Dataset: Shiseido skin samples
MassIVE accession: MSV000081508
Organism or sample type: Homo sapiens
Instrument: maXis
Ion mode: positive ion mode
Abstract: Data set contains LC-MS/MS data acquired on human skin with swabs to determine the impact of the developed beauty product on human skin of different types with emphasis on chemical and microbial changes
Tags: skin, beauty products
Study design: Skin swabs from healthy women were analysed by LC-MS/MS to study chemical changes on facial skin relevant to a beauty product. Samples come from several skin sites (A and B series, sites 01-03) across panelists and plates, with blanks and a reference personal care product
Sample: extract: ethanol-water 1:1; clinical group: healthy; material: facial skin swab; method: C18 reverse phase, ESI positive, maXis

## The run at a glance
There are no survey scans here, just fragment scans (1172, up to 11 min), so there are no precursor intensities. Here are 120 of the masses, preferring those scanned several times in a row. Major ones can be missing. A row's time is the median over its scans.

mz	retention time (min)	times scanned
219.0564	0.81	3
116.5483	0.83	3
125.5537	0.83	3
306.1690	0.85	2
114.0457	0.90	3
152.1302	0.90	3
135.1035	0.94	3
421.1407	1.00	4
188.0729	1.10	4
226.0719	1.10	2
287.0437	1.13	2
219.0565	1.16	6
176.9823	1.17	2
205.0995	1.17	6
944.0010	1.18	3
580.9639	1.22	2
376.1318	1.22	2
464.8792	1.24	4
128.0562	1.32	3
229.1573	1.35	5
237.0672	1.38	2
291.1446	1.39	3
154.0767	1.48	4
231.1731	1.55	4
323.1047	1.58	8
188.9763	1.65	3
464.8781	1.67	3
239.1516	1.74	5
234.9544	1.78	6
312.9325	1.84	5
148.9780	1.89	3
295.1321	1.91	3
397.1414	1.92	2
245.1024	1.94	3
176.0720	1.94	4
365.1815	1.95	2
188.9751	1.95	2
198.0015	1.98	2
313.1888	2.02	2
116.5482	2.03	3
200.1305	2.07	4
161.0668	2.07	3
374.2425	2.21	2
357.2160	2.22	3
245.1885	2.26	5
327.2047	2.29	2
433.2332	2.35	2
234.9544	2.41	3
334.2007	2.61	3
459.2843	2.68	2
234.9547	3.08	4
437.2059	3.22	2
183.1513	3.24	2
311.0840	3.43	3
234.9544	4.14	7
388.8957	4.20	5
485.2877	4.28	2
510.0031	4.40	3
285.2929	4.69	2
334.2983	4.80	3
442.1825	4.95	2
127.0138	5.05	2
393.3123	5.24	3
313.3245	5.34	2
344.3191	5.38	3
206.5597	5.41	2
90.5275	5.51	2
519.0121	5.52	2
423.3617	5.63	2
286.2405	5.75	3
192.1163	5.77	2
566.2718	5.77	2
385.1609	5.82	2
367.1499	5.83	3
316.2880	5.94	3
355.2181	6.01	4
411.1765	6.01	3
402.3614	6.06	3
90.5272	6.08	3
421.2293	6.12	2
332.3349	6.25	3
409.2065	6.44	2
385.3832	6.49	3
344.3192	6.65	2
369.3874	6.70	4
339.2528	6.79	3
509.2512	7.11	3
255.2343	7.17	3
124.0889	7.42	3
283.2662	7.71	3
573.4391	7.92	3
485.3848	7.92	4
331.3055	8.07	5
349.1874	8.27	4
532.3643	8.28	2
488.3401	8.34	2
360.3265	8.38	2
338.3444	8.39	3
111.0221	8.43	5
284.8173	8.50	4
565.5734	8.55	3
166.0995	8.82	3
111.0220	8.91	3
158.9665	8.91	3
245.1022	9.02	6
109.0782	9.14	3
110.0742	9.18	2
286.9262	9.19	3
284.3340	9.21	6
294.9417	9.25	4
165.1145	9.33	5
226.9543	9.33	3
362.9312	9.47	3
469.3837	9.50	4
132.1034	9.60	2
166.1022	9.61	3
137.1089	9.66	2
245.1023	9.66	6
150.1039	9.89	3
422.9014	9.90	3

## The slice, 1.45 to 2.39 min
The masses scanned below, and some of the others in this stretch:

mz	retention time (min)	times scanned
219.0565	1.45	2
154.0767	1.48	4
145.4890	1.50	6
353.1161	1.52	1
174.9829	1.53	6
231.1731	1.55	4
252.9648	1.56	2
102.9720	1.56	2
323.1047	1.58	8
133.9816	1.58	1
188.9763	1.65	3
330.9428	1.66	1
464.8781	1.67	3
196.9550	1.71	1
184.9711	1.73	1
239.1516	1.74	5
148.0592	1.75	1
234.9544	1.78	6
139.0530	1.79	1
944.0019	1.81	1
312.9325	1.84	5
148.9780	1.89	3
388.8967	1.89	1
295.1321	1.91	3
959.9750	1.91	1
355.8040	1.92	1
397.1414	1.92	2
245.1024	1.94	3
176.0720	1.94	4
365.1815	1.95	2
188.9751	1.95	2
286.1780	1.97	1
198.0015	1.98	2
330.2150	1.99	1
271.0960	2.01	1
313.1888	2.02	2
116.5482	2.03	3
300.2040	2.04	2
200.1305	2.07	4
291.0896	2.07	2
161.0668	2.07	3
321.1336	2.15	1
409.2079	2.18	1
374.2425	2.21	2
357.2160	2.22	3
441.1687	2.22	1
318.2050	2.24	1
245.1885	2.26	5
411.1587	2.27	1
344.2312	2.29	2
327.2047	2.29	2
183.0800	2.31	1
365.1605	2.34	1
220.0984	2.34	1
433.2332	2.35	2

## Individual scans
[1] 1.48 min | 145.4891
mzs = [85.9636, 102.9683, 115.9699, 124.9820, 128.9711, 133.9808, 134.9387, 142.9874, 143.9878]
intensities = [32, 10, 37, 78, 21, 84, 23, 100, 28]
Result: Reads as inorganic or metal-containing ion. This scan alone may not settle the call. (p = 0.63)

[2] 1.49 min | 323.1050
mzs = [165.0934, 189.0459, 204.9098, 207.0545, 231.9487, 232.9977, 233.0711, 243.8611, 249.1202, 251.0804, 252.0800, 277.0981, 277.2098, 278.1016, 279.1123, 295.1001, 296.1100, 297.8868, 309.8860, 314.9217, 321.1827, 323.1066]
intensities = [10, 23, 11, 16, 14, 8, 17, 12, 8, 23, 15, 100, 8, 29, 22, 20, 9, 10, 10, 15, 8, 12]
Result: Neutral losses: CH2O2 to 277.0981. Best ion formula, uncertain: C18H15N2O4+. This scan alone may not settle the call. (p = 0.73)

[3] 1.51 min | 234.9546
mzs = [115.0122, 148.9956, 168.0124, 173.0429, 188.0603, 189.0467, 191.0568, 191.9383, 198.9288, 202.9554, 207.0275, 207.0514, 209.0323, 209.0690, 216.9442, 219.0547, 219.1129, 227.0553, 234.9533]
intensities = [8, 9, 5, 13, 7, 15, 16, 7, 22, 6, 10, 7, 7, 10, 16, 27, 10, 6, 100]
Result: Reads as inorganic or metal-containing ion. This scan alone may not settle the call. (p = 0.71)

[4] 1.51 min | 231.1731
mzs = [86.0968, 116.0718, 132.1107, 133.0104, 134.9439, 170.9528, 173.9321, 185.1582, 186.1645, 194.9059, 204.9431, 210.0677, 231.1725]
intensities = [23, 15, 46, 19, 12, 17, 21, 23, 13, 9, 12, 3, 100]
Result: Best ion formula, uncertain: C11H23N2O3+. This scan alone may not settle the call.

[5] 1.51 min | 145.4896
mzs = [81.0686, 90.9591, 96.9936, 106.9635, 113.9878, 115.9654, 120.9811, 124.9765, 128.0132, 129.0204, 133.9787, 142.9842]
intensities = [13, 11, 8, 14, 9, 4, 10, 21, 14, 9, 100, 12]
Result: Reads as inorganic or metal-containing ion. (p = 0.80)

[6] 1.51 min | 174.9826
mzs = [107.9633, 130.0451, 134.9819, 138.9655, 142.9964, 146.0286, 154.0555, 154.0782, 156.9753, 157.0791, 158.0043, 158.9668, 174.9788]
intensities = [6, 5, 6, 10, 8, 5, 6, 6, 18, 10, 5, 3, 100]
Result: Reads as inorganic or metal-containing ion. This scan alone may not settle the call. (p = 0.78)

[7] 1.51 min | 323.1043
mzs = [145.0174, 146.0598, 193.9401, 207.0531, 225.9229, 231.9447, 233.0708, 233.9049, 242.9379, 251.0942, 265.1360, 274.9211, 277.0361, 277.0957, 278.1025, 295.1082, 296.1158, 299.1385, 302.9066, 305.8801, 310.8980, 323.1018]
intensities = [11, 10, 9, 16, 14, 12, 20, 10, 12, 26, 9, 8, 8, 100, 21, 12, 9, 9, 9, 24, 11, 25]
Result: Neutral losses: CO to 295.1082. Best ion formula, uncertain: C18H15N2O4+. This scan alone may not settle the call. (p = 0.74)

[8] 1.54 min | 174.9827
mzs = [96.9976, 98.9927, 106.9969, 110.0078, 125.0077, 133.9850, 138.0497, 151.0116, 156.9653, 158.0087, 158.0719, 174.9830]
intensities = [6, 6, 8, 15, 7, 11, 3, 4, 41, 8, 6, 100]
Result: Reads as inorganic or metal-containing ion. This scan alone may not settle the call. (p = 0.78)

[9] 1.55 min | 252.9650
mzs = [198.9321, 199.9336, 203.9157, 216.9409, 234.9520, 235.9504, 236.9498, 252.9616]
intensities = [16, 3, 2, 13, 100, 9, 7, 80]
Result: Reads as inorganic or metal-containing ion. (p = 0.80)

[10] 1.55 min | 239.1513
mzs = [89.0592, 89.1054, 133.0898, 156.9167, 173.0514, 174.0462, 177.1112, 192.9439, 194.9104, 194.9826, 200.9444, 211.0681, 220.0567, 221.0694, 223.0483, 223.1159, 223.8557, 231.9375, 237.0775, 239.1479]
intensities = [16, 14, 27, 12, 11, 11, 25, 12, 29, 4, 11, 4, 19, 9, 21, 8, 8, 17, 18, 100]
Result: Ion formula C10H23O6+; adduct and structure open. This scan alone may not settle the call. Much of the strong signal is not assigned to this ion.

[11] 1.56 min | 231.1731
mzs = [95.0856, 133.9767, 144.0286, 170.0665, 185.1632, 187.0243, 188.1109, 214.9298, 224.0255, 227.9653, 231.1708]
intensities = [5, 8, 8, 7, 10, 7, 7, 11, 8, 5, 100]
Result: Best ion formula, uncertain: C11H23N2O3+. This scan alone may not settle the call.

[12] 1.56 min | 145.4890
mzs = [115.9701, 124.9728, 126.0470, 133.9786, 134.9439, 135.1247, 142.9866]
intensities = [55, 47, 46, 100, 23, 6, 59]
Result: Reads as inorganic or metal-containing ion. (p = 0.80)

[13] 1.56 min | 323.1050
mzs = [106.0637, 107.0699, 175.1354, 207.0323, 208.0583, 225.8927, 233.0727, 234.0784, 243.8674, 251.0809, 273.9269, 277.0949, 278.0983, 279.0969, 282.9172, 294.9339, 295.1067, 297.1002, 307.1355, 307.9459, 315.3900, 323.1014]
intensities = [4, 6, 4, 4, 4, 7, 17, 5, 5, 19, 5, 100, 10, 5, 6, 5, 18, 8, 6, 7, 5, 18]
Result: Best ion formula, uncertain: C18H15N2O4+. This scan alone may not settle the call. (p = 0.73).
Candidates for C18H14N2O4 [M+H]+, with the chance of each: CC(C(=O)O)N1C(=O)c2ccccc2N2C(=O)c3ccccc3C21 (in silico), p=12% | not listed, p=88%

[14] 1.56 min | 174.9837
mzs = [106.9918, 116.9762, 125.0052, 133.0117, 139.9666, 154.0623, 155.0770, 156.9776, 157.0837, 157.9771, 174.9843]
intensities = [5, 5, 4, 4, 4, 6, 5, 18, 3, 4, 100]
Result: Reads as inorganic or metal-containing ion. This scan alone may not settle the call. (p = 0.72)

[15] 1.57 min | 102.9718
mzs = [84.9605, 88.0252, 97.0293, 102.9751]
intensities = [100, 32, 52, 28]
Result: Reads as inorganic or metal-containing ion. This scan alone may not settle the call. (p = 0.78)

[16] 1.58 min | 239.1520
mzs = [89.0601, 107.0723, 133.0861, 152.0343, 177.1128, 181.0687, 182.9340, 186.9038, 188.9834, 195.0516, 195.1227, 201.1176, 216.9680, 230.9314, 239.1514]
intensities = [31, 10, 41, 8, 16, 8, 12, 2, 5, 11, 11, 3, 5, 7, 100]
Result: [M+H]+ of C10H22O6, probably pentaethylene glycol, OCCOCCOCCOCCOCCO. (p = 0.76). Class: Organooxygen compounds. This scan alone may not settle the call.
Candidates for C10H22O6 [M+H]+, with the chance of each: pentaethylene glycol, OCCOCCOCCOCCOCCO, p=76% | not listed, p=24%

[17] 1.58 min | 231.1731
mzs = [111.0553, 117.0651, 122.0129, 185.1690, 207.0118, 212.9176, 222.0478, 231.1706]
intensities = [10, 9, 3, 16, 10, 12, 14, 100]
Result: Neutral losses: CH2O2 to 185.1690. Best ion formula, uncertain: C11H23N2O3+. This scan alone may not settle the call.

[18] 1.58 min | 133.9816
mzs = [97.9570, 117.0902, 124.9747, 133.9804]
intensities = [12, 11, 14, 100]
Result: Reads as inorganic or metal-containing ion. (p = 0.80)

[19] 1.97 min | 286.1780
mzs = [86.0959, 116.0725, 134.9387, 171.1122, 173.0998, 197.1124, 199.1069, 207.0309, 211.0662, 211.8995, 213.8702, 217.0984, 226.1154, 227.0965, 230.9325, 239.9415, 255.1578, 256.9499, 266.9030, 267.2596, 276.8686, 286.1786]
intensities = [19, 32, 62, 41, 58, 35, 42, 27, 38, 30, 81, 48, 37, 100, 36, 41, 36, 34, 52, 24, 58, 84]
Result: Low-mass fragments fit 116.0725 C5H10NO2+, 86.0959 C5H12N+.

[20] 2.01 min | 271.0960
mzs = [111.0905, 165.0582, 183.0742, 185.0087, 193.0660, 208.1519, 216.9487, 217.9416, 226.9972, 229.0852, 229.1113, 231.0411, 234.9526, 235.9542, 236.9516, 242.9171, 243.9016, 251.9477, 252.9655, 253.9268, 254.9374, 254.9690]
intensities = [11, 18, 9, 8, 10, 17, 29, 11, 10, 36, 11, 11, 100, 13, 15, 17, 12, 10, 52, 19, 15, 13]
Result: Neutral losses: C2H2O to 229.0852. Best ion formula, uncertain: C11H15N2O6+. This scan alone may not settle the call. Much of the strong signal is not assigned to this ion.

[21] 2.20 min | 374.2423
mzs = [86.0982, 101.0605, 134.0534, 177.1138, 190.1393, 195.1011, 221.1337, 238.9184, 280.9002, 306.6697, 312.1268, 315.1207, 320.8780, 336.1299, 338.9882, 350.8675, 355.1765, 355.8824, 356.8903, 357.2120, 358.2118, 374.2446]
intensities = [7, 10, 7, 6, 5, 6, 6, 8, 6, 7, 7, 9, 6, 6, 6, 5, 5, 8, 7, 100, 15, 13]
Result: C15H36NO9+; most likely C15H32O9 as [M+NH4]+. No structure assigned. (p = 0.91). Class: Glycerolipids. This scan alone may not settle the call.
Candidates for C15H32O9 [M+NH4]+, with the chance of each: OCCOCCOCCOCCOCC(O)COCCOCCO (in silico), p=5% | 1,3-bis[2-[2-(2-hydroxyethoxy)ethoxy]ethoxy]propan-2-ol, OCCOCCOCCOCC(O)COCCOCCOCCO, p=5% | OCCOCCOCCOCCOCCOCC(O)COCCO (in silico), p=3% | not listed, p=87%

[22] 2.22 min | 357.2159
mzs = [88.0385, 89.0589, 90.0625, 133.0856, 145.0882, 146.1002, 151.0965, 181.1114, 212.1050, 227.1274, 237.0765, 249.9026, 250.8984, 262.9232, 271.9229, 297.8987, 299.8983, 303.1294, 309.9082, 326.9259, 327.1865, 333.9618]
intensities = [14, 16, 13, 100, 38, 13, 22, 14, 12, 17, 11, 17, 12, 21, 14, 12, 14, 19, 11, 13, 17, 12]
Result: Elutes with scan 21, and the two masses fit one molecule, C15H32O9, as [M+NH4]+ there and [M+H]+ here. That would make the ion C15H33O9+.

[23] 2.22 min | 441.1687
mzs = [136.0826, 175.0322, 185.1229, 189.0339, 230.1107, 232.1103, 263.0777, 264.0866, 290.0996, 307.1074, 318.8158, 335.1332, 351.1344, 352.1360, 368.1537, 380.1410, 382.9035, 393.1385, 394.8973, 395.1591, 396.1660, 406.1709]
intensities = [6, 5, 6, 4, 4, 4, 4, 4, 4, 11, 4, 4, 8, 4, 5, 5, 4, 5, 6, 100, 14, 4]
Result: Tentatively CCOc1cccc(C2NC(C)(C(=O)O)C3C(=O)N(c4ccccc4OC)C(=O)C23)c1O or a related isomer (C23H24N2O7, [M+H]+). (p = 0.58).
Candidates for C23H24N2O7 [M+H]+, with the chance of each: CCOc1cccc(C2NC(C)(C(=O)O)C3C(=O)N(c4ccccc4OC)C(=O)C23)c1O, p=43% | not listed, p=57%

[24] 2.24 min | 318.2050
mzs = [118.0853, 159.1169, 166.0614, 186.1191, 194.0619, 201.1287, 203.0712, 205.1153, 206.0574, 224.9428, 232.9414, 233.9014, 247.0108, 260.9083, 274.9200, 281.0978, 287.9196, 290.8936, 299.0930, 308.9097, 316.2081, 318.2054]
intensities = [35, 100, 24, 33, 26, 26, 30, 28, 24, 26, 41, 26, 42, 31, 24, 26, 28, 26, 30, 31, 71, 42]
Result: Best ion formula, uncertain: C19H28NO3+. The call may need more than this one scan. Much of the strong signal is not assigned to this ion.

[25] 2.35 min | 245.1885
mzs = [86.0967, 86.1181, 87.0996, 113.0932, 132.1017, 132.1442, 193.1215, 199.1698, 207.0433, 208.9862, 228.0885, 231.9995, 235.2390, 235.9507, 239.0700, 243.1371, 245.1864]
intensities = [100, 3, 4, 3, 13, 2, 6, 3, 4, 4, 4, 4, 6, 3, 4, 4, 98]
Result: C12H25N2O3+; most likely C12H24N2O3 as [M+H]+. No structure assigned. (p = 0.86). Class: Carboxylic acids and derivatives. This scan alone may not settle the call.
Candidates for C12H24N2O3 [M+H]+, with the chance of each: H-Leu-Ile-OH, CCC(C)C(NC(=O)C(N)CC(C)C)C(=O)O, p=9% | Leucylleucine, CC(C)CC(N)C(=O)NC(CC(C)C)C(=O)O, p=6% | H-Ile-Leu-OH, CCC(C)C(N)C(=O)NC(CC(C)C)C(=O)O, p=4% | CCCNC(C)C(=O)NC(C(=O)O)C(C)CC (in silico), p=4% | not listed, p=77%

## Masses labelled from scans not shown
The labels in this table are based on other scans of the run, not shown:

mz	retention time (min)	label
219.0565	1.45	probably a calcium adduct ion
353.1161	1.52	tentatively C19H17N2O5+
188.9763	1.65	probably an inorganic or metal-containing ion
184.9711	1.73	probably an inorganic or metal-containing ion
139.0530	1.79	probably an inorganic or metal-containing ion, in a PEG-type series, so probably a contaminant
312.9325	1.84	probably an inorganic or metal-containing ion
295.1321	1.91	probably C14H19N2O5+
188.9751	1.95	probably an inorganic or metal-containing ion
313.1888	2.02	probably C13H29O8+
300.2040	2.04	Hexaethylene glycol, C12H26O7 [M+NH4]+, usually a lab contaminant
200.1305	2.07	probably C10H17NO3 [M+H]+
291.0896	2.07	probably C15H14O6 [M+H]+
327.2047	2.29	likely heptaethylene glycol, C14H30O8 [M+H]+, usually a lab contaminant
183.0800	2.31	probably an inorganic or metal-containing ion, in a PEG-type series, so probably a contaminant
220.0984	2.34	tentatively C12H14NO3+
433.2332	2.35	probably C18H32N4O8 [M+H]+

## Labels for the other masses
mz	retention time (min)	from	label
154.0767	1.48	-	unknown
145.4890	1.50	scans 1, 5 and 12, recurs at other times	probably an inorganic or metal-containing ion (perhaps background, or a peak's tail)
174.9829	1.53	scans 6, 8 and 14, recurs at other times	probably an inorganic or metal-containing ion (perhaps background, or a peak's tail)
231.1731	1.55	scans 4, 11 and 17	tentatively C11H23N2O3+
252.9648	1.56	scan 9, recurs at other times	probably an inorganic or metal-containing ion (perhaps background, or a peak's tail)
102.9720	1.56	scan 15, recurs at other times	probably an inorganic or metal-containing ion (perhaps background, or a peak's tail)
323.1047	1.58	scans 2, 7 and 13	tentatively C18H15N2O4+
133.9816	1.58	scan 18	probably an inorganic or metal-containing ion
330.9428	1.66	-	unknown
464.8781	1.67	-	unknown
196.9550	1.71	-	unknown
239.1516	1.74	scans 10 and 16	likely pentaethylene glycol, C10H22O6 [M+H]+, usually a lab contaminant
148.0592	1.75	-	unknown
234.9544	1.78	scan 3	probably an inorganic or metal-containing ion
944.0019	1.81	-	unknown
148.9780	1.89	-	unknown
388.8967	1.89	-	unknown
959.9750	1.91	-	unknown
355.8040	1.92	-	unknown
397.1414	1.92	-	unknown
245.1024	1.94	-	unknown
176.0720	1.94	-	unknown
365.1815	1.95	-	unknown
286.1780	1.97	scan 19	unknown
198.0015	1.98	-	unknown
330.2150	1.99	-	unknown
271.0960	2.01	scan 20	tentatively C11H15N2O6+ (the spectrum may be mixed)
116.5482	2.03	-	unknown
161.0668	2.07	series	likely a PEG-type polymer or detergent, one of a series with steps of C2H4O
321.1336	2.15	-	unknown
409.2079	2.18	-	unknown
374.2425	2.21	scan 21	probably C15H32O9 [M+NH4]+
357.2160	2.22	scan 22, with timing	probably [M+H]+ of the molecule that gives 374.2425 (C15H32O9)
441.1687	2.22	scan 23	tentatively CCOc1cccc(C2NC(C)(C(=O)O)C3C(=O)N(c4ccccc4OC)C(=O)C23)c1O or an isomer, C23H24N2O7 [M+H]+
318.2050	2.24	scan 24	tentatively C19H28NO3+ (the spectrum may be mixed)
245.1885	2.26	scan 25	probably C12H24N2O3 [M+H]+
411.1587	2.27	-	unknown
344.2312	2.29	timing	probably [M+NH4]+ of the molecule that gives 327.2047 (likely heptaethylene glycol), usually a lab contaminant
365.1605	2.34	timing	probably [M+K]+ of the molecule that gives 327.2047 (likely heptaethylene glycol), usually a lab contaminant

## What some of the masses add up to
- At 2.21 min, 2 masses probably come from one molecule, C15H32O9: 374.2425 [M+NH4]+ and 357.2160 [M+H]+.
- At 2.29 min, 3 masses probably come from one molecule, likely heptaethylene glycol (C14H30O8), usually a lab contaminant: 327.2047 [M+H]+, 344.2312 [M+NH4]+ and 365.1605 [M+K]+.